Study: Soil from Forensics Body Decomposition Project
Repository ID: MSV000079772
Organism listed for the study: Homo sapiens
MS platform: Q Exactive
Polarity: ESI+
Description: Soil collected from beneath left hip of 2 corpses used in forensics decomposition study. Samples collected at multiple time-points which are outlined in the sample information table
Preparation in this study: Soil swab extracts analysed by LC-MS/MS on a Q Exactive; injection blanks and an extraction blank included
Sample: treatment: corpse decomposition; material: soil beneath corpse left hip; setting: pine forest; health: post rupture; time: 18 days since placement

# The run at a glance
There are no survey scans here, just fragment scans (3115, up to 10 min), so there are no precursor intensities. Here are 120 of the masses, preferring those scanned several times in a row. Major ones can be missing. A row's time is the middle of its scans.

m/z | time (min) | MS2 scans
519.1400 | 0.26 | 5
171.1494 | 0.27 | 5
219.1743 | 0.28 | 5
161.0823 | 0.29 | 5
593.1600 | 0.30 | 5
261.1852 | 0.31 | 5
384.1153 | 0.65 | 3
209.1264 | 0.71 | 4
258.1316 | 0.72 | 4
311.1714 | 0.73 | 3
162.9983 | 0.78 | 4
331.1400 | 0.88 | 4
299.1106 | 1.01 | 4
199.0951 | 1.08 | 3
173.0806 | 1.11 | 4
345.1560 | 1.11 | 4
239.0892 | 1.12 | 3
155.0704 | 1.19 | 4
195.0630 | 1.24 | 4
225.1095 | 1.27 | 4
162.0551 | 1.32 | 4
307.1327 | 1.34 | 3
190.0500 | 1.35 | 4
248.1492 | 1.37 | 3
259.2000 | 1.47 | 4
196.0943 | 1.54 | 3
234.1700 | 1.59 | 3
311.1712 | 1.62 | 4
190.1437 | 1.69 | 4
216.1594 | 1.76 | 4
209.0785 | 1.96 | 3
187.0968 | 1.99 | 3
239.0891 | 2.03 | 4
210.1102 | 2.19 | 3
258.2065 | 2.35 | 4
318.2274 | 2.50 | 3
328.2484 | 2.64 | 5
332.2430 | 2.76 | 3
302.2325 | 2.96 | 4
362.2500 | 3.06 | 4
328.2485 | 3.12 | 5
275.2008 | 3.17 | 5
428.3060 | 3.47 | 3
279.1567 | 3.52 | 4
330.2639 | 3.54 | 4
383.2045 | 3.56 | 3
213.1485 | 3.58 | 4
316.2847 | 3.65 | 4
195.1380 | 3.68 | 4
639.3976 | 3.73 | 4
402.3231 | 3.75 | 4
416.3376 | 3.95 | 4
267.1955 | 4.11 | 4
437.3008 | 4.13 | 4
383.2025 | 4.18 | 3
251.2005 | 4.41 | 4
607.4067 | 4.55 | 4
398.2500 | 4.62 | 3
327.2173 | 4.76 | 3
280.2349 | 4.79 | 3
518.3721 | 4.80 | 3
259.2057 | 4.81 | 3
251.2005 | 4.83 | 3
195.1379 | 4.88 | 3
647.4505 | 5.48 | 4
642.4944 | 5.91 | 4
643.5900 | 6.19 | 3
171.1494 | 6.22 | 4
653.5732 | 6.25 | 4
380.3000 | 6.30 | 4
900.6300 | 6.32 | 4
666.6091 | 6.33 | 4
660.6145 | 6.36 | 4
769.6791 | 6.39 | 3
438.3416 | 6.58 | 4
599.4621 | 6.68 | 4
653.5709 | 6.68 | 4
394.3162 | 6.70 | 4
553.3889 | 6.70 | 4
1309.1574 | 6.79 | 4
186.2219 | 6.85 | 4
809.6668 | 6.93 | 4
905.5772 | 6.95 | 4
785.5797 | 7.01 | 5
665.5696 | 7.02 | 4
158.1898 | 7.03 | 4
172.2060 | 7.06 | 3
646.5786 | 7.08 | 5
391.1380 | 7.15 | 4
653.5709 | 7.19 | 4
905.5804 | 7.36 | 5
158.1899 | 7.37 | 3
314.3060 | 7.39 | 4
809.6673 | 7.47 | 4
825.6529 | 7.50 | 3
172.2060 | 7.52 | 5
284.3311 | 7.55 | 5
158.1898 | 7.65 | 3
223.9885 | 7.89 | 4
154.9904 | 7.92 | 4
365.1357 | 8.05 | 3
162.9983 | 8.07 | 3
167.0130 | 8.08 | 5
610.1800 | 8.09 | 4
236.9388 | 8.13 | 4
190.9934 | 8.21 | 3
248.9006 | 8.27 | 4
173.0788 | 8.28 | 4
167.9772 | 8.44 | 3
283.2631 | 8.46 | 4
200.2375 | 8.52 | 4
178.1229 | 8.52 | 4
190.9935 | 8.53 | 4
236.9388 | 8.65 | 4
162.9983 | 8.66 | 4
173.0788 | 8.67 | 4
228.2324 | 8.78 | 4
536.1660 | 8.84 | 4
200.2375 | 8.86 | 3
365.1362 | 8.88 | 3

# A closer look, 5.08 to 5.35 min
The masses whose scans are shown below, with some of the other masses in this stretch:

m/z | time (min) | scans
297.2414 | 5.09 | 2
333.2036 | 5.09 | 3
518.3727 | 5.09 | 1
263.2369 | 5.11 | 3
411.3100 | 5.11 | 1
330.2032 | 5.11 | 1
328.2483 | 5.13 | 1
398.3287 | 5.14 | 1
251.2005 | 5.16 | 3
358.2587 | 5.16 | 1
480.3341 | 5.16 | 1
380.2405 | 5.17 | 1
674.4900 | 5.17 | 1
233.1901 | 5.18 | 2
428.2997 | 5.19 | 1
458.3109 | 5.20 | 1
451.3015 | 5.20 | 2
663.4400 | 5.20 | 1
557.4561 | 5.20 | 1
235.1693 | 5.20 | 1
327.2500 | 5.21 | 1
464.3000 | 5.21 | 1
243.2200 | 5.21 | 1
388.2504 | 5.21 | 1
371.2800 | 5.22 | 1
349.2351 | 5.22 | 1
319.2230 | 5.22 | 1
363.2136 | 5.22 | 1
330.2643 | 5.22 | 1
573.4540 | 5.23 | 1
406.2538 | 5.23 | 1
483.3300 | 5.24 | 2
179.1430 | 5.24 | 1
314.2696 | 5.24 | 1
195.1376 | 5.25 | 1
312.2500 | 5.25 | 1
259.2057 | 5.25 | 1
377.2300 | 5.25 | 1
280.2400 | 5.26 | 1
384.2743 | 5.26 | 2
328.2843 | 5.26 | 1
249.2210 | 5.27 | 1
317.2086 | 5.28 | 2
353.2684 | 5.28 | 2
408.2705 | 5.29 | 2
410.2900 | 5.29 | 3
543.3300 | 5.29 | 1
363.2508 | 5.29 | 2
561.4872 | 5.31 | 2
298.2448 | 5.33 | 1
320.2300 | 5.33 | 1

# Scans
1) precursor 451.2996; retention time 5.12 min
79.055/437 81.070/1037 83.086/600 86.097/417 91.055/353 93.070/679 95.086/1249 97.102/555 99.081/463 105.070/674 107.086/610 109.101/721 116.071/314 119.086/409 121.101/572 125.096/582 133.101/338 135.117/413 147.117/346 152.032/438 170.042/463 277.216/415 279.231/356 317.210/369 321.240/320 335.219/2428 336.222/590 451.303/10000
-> Small ions: 147.117 C11H15+, 119.086 C9H11+, 116.071 C5H10NO2+, 109.101 C8H13+, 107.086 C8H11+, 105.070 C8H9+, 99.081 C6H11O+, 97.102 C7H13+, 95.086 C7H11+, 93.070 C7H9+, 91.055 C7H7+, 86.097 C5H12N+, 83.086 C6H11+, 81.070 C6H9+, 79.055 C6H7+. Often a marker: 86.097 (leucine or isoleucine immonium); isomers are possible.

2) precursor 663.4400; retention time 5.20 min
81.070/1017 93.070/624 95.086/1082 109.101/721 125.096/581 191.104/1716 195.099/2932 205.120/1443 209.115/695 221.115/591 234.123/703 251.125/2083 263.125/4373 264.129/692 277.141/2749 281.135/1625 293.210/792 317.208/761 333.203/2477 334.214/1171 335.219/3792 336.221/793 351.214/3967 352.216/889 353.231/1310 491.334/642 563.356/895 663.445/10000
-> Small ions: 109.101 C8H13+, 95.086 C7H11+, 93.070 C7H9+, 81.070 C6H9+.

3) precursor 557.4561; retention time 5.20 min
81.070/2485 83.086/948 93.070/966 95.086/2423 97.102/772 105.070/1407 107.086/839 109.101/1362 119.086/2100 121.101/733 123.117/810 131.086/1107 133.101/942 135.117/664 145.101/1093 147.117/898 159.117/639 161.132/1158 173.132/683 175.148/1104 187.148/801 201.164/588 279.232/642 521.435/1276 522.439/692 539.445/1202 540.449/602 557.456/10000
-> Tentative composition C36H61O4+.
Fragment ions: 557.456 precursor; 539.445 C36H59O3+ loss of H2O; 521.435 C36H57O2+ loss of 2 H2O; 279.232 C18H31O2+; 201.164 C15H21+; 187.148 C14H19+; 175.148 C13H19+; 173.132 C13H17+; 161.132 C12H17+; 159.117 C12H15+; 147.117 C11H15+; 145.101 C11H13+; 131.086 C10H11+; 123.117 C9H15+; 119.086 C9H11+; 109.101 C8H13+; 107.086 C8H11+; 105.070 C8H9+; 97.102 C7H13+; 95.086 C7H11+; 93.070 C7H9+; 83.086 C6H11+; 81.070 C6H9+

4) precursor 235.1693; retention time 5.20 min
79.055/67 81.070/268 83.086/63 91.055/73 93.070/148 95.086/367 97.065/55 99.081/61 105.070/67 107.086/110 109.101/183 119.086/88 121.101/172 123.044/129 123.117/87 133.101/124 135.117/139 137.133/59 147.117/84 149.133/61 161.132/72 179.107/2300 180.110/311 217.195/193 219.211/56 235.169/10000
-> C15H23O2+; most likely C15H22O2 as [M+H]+. No structure assigned.
Ranked candidates for C15H22O2 [M+H]+: 3,5-Ditert-butyl-4-hydroxybenzaldehyde, CC(C)(C)c1cc(C=O)cc(C(C)(C)C)c1O 0.27; 3,5-Di-tert-butylsalicylaldehyde, CC(C)(C)c1cc(C=O)c(O)c(C(C)(C)C)c1 0.16; not listed 0.57
Fragment ions: 235.169 precursor; 179.107 C11H15O2+ loss of C4H8; 123.044 C7H7O2+; 109.101 C8H13+; 107.086 C8H11+; 95.086 C7H11+; 93.070 C7H9+; 81.070 C6H9+

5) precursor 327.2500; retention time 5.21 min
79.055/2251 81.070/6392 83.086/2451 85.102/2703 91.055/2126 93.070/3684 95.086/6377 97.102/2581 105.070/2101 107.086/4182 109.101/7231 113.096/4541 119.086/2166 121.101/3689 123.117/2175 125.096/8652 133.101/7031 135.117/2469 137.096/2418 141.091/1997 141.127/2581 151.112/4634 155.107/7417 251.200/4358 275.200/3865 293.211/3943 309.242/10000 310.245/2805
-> Small ions: 123.117 C9H15+, 119.086 C9H11+, 113.096 C7H13O+, 109.101 C8H13+, 107.086 C8H11+, 105.070 C8H9+, 97.102 C7H13+, 95.086 C7H11+, 93.070 C7H9+, 91.055 C7H7+, 85.102 C6H13+, 83.086 C6H11+, 81.070 C6H9+, 79.055 C6H7+. Often a marker: 91.055 (benzyl or tropylium); isomers are possible.

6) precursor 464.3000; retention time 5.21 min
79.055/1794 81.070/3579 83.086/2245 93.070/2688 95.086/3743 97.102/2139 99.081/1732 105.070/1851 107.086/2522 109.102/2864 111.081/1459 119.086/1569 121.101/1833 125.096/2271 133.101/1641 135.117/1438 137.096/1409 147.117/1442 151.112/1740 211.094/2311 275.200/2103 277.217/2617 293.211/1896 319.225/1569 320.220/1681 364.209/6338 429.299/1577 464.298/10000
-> Small ions: 151.112 C10H15O+, 147.117 C11H15+, 137.096 C9H13O+, 119.086 C9H11+, 111.081 C7H11O+, 109.102 C8H13+, 107.086 C8H11+, 105.070 C8H9+, 99.081 C6H11O+, 97.102 C7H13+, 95.086 C7H11+, 93.070 C7H9+, 83.086 C6H11+, 81.070 C6H9+, 79.055 C6H7+.

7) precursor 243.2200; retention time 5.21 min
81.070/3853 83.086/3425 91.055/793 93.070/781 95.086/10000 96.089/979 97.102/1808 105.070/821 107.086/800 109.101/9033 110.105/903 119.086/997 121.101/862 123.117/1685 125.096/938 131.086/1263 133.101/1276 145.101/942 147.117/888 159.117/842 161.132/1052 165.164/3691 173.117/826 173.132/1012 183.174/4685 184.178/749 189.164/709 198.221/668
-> Unassigned.

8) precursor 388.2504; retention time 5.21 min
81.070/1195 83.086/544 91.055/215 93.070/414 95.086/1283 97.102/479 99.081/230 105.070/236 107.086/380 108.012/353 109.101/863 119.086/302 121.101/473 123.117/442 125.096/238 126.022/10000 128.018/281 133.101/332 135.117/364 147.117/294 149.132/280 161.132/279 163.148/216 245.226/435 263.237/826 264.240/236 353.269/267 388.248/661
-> [M+H]+ of FA 18:2 amide of taurine, C20H37NO4S; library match, given at the level the spectrum supports.
Fragment ions: 263.237 C18H31O+; 245.226 C18H29+; 163.148 C12H19+; 161.132 C12H17+; 149.132 C11H17+; 147.117 C11H15+; 126.022 C2H8NO3S+; 123.117 C9H15+; 119.086 C9H11+; 109.101 C8H13+; 108.012 C2H6NO2S+; 107.086 C8H11+; 105.070 C8H9+; 97.102 C7H13+; 95.086 C7H11+; 93.070 C7H9+; 91.055 C7H7+; 83.086 C6H11+; 81.070 C6H9+

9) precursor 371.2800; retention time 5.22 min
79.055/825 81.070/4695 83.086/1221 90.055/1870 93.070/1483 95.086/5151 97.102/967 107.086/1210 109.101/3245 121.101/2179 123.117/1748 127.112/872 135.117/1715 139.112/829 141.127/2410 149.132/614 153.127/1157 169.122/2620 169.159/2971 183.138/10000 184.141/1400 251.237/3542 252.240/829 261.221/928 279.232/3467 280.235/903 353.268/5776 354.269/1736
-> C21H39O5+; most likely C21H38O5 as [M+H]+. No structure assigned.
Fragment ions: 353.268 C21H37O4+ loss of H2O; 279.232 C18H31O2+ loss of C3H8O3; 261.221 C18H29O+; 251.237 C17H31O+; 183.138 C11H19O2+; 169.159 C11H21O+; 169.122 C10H17O2+; 153.127 C10H17O+; 149.132 C11H17+; 141.127 C9H17O+; 139.112 C9H15O+; 127.112 C8H15O+; 123.117 C9H15+; 109.101 C8H13+; 107.086 C8H11+; 97.102 C7H13+; 95.086 C7H11+; 93.070 C7H9+; 83.086 C6H11+; 81.070 C6H9+; 79.055 C6H7+

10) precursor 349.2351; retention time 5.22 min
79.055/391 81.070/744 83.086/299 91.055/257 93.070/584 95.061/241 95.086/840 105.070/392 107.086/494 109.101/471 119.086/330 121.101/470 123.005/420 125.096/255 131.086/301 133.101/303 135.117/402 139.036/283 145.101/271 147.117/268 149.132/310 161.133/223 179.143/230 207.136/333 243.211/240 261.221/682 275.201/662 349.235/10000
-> Tentative composition C19H34NaO4+. This ion alone may not settle the call.
Fragment ions: 349.235 precursor; 275.201 C18H27O2+; 261.221 C18H29O+; 243.211 C18H27+; 207.136 C11H20NaO2+; 179.143 C12H19O+; 161.133 C12H17+; 149.132 C11H17+; 147.117 C11H15+; 145.101 C11H13+; 139.036 C5H8NaO3+; 131.086 C10H11+; 123.005 C4H4NaO3+; 119.086 C9H11+; 109.101 C8H13+; 107.086 C8H11+; 105.070 C8H9+; 95.086 C7H11+; 93.070 C7H9+; 91.055 C7H7+; 83.086 C6H11+; 81.070 C6H9+; 79.055 C6H7+

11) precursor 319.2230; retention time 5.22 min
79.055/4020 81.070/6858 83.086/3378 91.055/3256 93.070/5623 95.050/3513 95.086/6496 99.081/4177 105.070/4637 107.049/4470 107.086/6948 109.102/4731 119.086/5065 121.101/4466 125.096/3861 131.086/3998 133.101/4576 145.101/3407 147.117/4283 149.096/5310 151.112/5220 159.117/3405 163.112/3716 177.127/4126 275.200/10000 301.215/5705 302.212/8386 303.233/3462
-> Small ions: 119.086 C9H11+, 109.102 C8H13+, 107.086 C8H11+, 107.049 C7H7O+, 105.070 C8H9+, 99.081 C6H11O+, 95.086 C7H11+, 95.050 C6H7O+, 93.070 C7H9+, 91.055 C7H7+, 83.086 C6H11+, 81.070 C6H9+, 79.055 C6H7+. Often a marker: 91.055 (benzyl or tropylium); isomers are possible.

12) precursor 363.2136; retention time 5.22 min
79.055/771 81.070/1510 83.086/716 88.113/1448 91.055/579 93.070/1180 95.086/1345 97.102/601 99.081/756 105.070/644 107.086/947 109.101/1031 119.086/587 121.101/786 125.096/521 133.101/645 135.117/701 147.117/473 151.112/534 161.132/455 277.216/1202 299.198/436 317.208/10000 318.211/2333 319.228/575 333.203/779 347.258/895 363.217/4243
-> Composition C19H32NaO5+; not identified further. This ion alone may not settle the call.
Fragment ions: 363.217 precursor; 333.203 C18H30NaO4+ loss of CH2O; 317.208 C18H30NaO3+ loss of CH2O2; 299.198 C18H28NaO2+ loss of CH2O2 + H2O; 277.216 C18H29O2+ loss of CH3NaO3; 161.132 C12H17+; 151.112 C10H15O+; 147.117 C11H15+; 119.086 C9H11+; 109.101 C8H13+; 107.086 C8H11+; 105.070 C8H9+; 99.081 C6H11O+; 97.102 C7H13+; 95.086 C7H11+; 93.070 C7H9+; 91.055 C7H7+; 83.086 C6H11+; 81.070 C6H9+; 79.055 C6H7+

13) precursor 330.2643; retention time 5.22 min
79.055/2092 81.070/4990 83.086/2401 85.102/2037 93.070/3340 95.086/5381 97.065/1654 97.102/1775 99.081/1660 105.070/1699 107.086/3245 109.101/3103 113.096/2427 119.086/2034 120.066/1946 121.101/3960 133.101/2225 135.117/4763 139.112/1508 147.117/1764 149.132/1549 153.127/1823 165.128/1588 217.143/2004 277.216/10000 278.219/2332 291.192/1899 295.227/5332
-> [M+NH4]+ of C18H32O4; a weak lead is CCCCCC1OC1CC1OC1CCCCCCCC(=O)O or something close to it.
Ranked candidates for C18H32O4 [M+NH4]+: CCCCCC1OC1CC1OC1CCCCCCCC(=O)O 0.41; not listed 0.59
Fragment ions: 295.227 C18H31O3+ loss of H2O + NH3; 277.216 C18H29O2+ loss of 2 H2O + NH3; 217.143 C11H21O4+; 165.128 C11H17O+; 153.127 C10H17O+; 149.132 C11H17+; 147.117 C11H15+; 139.112 C9H15O+; 119.086 C9H11+; 113.096 C7H13O+; 109.101 C8H13+; 107.086 C8H11+; 105.070 C8H9+; 99.081 C6H11O+; 97.102 C7H13+; 97.065 C6H9O+; 95.086 C7H11+; 93.070 C7H9+; 85.102 C6H13+; 83.086 C6H11+; 81.070 C6H9+; 79.055 C6H7+

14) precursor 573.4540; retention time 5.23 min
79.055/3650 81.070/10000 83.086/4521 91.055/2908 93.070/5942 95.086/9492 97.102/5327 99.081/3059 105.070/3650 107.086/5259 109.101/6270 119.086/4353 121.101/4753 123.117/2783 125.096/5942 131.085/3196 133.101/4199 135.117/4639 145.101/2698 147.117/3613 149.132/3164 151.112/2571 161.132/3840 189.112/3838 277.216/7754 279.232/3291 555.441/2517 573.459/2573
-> Composition C36H61O5+; not identified further.
Fragment ions: 573.459 precursor; 555.441 C36H59O4+ loss of H2O; 279.232 C18H31O2+; 277.216 C18H29O2+; 189.112 C9H17O4+; 161.132 C12H17+; 151.112 C10H15O+; 149.132 C11H17+; 147.117 C11H15+; 145.101 C11H13+; 131.085 C10H11+; 123.117 C9H15+; 119.086 C9H11+; 109.101 C8H13+; 107.086 C8H11+; 105.070 C8H9+; 99.081 C6H11O+; 97.102 C7H13+; 95.086 C7H11+; 93.070 C7H9+; 91.055 C7H7+; 83.086 C6H11+; 81.070 C6H9+; 79.055 C6H7+

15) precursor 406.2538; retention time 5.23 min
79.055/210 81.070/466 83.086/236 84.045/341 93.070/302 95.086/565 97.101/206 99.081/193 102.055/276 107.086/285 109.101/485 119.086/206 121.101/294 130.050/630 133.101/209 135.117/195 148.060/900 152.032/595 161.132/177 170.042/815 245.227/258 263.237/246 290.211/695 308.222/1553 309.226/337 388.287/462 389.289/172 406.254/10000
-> Small ions: 161.132 C12H17+, 130.050 C5H8NO3+, 119.086 C9H11+, 109.101 C8H13+, 107.086 C8H11+, 102.055 C4H8NO2+, 99.081 C6H11O+, 97.101 C7H13+, 95.086 C7H11+, 93.070 C7H9+, 84.045 C4H6NO+, 83.086 C6H11+, 81.070 C6H9+, 79.055 C6H7+. Often a marker: 84.045 (glutamate or glutamine fragment); isomers are possible.

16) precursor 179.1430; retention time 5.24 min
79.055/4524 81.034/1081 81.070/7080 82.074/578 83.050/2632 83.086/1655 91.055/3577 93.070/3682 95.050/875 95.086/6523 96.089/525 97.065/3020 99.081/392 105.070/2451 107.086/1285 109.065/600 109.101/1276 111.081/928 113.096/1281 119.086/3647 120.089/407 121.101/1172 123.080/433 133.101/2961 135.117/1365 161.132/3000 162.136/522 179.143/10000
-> Composition C12H19O+; not identified further.
Fragment ions: 179.143 precursor; 161.132 C12H17+ loss of H2O; 123.080 C8H11O+ loss of C4H8; 119.086 C9H11+ loss of C3H8O; 113.096 C7H13O+ loss of C5H6; 111.081 C7H11O+ loss of C5H8; 109.101 C8H13+ loss of C4H6O; 109.065 C7H9O+ loss of C5H10; 107.086 C8H11+ loss of C4H8O; 105.070 C8H9+ loss of C4H10O; 99.081 C6H11O+ loss of C6H8; 97.065 C6H9O+ loss of C6H10; 95.086 C7H11+ loss of C5H8O; 95.050 C6H7O+ loss of C6H12; 93.070 C7H9+ loss of C5H10O; 91.055 C7H7+ loss of C5H12O; 83.086 C6H11+ loss of C6H8O; 83.050 C5H7O+ loss of C7H12; 81.070 C6H9+ loss of C6H10O; 81.034 C5H5O+ loss of C7H14; 79.055 C6H7+

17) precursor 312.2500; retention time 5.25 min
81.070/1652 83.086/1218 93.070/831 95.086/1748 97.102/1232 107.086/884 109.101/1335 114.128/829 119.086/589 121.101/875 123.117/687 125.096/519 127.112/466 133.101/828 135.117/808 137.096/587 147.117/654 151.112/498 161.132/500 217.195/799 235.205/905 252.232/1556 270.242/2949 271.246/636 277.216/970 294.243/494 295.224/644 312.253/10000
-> Precursor loses NH3 to 295.224. Small ions: 114.128 C7H16N+, 109.101 C8H13+, 107.086 C8H11+, 97.102 C7H13+, 95.086 C7H11+, 93.070 C7H9+, 83.086 C6H11+, 81.070 C6H9+.

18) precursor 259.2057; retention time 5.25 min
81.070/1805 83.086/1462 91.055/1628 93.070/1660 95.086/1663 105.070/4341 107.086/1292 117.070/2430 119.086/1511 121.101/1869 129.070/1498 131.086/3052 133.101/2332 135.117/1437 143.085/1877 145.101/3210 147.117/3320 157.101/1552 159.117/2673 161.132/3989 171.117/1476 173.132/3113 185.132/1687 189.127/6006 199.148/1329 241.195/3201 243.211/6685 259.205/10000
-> Composition C18H27O+; not identified further.
Fragment ions: 259.205 precursor; 241.195 C18H25+ loss of H2O; 199.148 C15H19+ loss of C3H8O; 189.127 C13H17O+ loss of C5H10; 185.132 C14H17+ loss of C4H10O; 173.132 C13H17+ loss of C5H10O; 171.117 C13H15+ loss of C5H12O; 161.132 C12H17+ loss of C6H10O; 159.117 C12H15+; 157.101 C12H13+; 147.117 C11H15+; 145.101 C11H13+; 143.085 C11H11+; 131.086 C10H11+; 129.070 C10H9+; 119.086 C9H11+; 117.070 C9H9+; 107.086 C8H11+; 105.070 C8H9+; 95.086 C7H11+; 93.070 C7H9+; 91.055 C7H7+; 83.086 C6H11+; 81.070 C6H9+

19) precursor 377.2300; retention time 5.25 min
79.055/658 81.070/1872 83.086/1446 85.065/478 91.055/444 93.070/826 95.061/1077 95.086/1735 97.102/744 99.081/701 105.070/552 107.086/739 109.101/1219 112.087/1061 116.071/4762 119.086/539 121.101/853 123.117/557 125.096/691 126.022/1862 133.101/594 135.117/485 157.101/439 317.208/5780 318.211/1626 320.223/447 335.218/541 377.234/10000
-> C22H33O5+; most likely C22H32O5 as [M+H]+. No structure assigned.

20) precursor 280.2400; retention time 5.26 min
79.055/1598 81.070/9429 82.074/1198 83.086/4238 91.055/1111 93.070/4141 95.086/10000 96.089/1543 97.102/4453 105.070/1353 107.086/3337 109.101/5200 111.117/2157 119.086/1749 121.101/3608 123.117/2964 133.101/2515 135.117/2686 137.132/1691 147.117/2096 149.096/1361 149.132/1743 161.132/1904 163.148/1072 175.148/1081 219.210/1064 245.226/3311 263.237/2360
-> Tentative composition C16H35KN+. This ion alone may not settle the call.

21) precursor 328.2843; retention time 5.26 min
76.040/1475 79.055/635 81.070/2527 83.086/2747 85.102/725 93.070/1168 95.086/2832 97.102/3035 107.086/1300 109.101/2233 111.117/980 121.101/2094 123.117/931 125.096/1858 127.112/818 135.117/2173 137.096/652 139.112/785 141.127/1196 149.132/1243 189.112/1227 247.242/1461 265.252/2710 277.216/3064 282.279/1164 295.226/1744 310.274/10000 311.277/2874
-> C19H38NO3+; most likely C19H37NO3 as [M+H]+. No structure assigned.
Fragment ions: 310.274 C19H36NO2+ loss of H2O; 282.279 C18H36NO+ loss of CH2O2; 265.252 C18H33O+ loss of CH5NO2; 247.242 C18H31+; 149.132 C11H17+; 141.127 C9H17O+; 139.112 C9H15O+; 137.096 C9H13O+; 127.112 C8H15O+; 123.117 C9H15+; 111.117 C8H15+; 109.101 C8H13+; 107.086 C8H11+; 97.102 C7H13+; 95.086 C7H11+; 93.070 C7H9+; 85.102 C6H13+; 83.086 C6H11+; 81.070 C6H9+; 79.055 C6H7+; 76.040 C2H6NO2+

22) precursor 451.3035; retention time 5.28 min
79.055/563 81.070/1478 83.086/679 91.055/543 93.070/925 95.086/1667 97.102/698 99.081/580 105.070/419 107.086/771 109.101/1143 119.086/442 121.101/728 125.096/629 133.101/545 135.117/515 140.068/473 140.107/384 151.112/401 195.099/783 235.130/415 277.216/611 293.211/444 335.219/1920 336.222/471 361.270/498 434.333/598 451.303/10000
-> Small ions: 119.086 C9H11+, 109.101 C8H13+, 107.086 C8H11+, 105.070 C8H9+, 99.081 C6H11O+, 97.102 C7H13+, 95.086 C7H11+, 93.070 C7H9+, 91.055 C7H7+, 83.086 C6H11+, 81.070 C6H9+, 79.055 C6H7+. Often a marker: 91.055 (benzyl or tropylium); isomers are possible.

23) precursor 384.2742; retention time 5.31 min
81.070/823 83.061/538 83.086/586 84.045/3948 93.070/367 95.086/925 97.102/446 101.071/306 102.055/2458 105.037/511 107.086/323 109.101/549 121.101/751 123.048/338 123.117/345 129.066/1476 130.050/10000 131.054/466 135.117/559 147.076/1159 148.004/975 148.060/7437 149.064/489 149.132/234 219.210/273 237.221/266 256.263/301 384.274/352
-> [M+H]+ of FA 16:1 amide of glutamic acid, C21H37NO5; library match, given at the level the spectrum supports.
Fragment ions: 384.274 precursor; 237.221 C16H29O+; 219.210 C16H27+; 149.132 C11H17+; 148.060 C5H10NO4+; 130.050 C5H8NO3+; 123.117 C9H15+; 109.101 C8H13+; 107.086 C8H11+; 102.055 C4H8NO2+; 97.102 C7H13+; 95.086 C7H11+; 93.070 C7H9+; 84.045 C4H6NO+; 83.086 C6H11+; 81.070 C6H9+

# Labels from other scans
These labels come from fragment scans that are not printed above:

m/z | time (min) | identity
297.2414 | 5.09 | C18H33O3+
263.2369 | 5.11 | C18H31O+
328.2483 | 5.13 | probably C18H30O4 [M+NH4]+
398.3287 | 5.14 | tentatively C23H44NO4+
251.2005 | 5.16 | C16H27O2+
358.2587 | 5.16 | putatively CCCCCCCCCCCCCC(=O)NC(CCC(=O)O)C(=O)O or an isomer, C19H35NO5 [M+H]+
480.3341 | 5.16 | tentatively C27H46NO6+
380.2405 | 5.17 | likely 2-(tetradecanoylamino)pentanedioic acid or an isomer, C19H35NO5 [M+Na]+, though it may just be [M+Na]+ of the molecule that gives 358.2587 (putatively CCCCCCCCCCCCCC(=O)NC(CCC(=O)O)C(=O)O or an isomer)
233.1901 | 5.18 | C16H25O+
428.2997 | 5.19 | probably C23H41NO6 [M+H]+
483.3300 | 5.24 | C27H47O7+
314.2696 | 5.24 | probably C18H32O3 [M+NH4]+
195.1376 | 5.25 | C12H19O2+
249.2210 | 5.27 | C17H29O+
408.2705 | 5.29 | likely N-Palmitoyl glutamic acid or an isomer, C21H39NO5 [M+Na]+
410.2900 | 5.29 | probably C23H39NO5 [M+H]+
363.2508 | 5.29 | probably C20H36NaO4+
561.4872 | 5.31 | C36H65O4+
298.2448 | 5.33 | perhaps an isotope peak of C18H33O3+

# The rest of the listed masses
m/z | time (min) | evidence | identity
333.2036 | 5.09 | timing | probably [M+Na]+ of the molecule that gives 328.2483 (C18H30O4)
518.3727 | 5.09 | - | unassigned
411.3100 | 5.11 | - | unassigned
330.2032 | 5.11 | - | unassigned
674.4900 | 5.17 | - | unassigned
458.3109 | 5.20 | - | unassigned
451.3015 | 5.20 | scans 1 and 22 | unassigned
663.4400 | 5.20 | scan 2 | unassigned
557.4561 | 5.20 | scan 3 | tentatively C36H61O4+
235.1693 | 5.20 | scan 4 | probably C15H22O2 [M+H]+
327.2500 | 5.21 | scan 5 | unassigned
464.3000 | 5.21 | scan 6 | unassigned
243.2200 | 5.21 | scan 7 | unassigned
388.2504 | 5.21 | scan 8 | putatively FA 18:2 amide of taurine, C20H37NO4S [M+H]+
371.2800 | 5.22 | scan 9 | probably C21H38O5 [M+H]+
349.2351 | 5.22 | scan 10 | tentatively C19H34NaO4+
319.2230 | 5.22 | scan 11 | unassigned
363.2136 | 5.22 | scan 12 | probably C19H32NaO5+
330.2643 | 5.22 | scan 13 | tentatively CCCCCC1OC1CC1OC1CCCCCCCC(=O)O or an isomer, C18H32O4 [M+NH4]+
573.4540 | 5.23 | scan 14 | C36H61O5+
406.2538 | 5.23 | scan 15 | unassigned
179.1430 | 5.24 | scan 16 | C12H19O+
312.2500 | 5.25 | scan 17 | unassigned
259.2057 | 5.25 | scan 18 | C18H27O+
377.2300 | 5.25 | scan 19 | probably C22H32O5 [M+H]+
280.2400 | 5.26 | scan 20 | tentatively C16H35KN+
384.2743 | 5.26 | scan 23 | putatively FA 16:1 amide of glutamic acid, C21H37NO5 [M+H]+
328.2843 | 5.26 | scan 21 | probably C19H37NO3 [M+H]+
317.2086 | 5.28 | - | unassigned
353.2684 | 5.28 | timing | probably [M+H-H2O]+ of the molecule that gives 371.2800 (C21H38O5)
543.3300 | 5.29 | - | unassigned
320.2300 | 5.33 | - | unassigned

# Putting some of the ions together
- At 5.13 min, 2 masses probably come from one molecule, C18H30O4: 328.2483 [M+NH4]+ and 333.2036 [M+Na]+.
- At 5.22 min, 2 masses probably come from one molecule, C21H38O5: 371.2800 [M+H]+ and 353.2684 [M+H-H2O]+.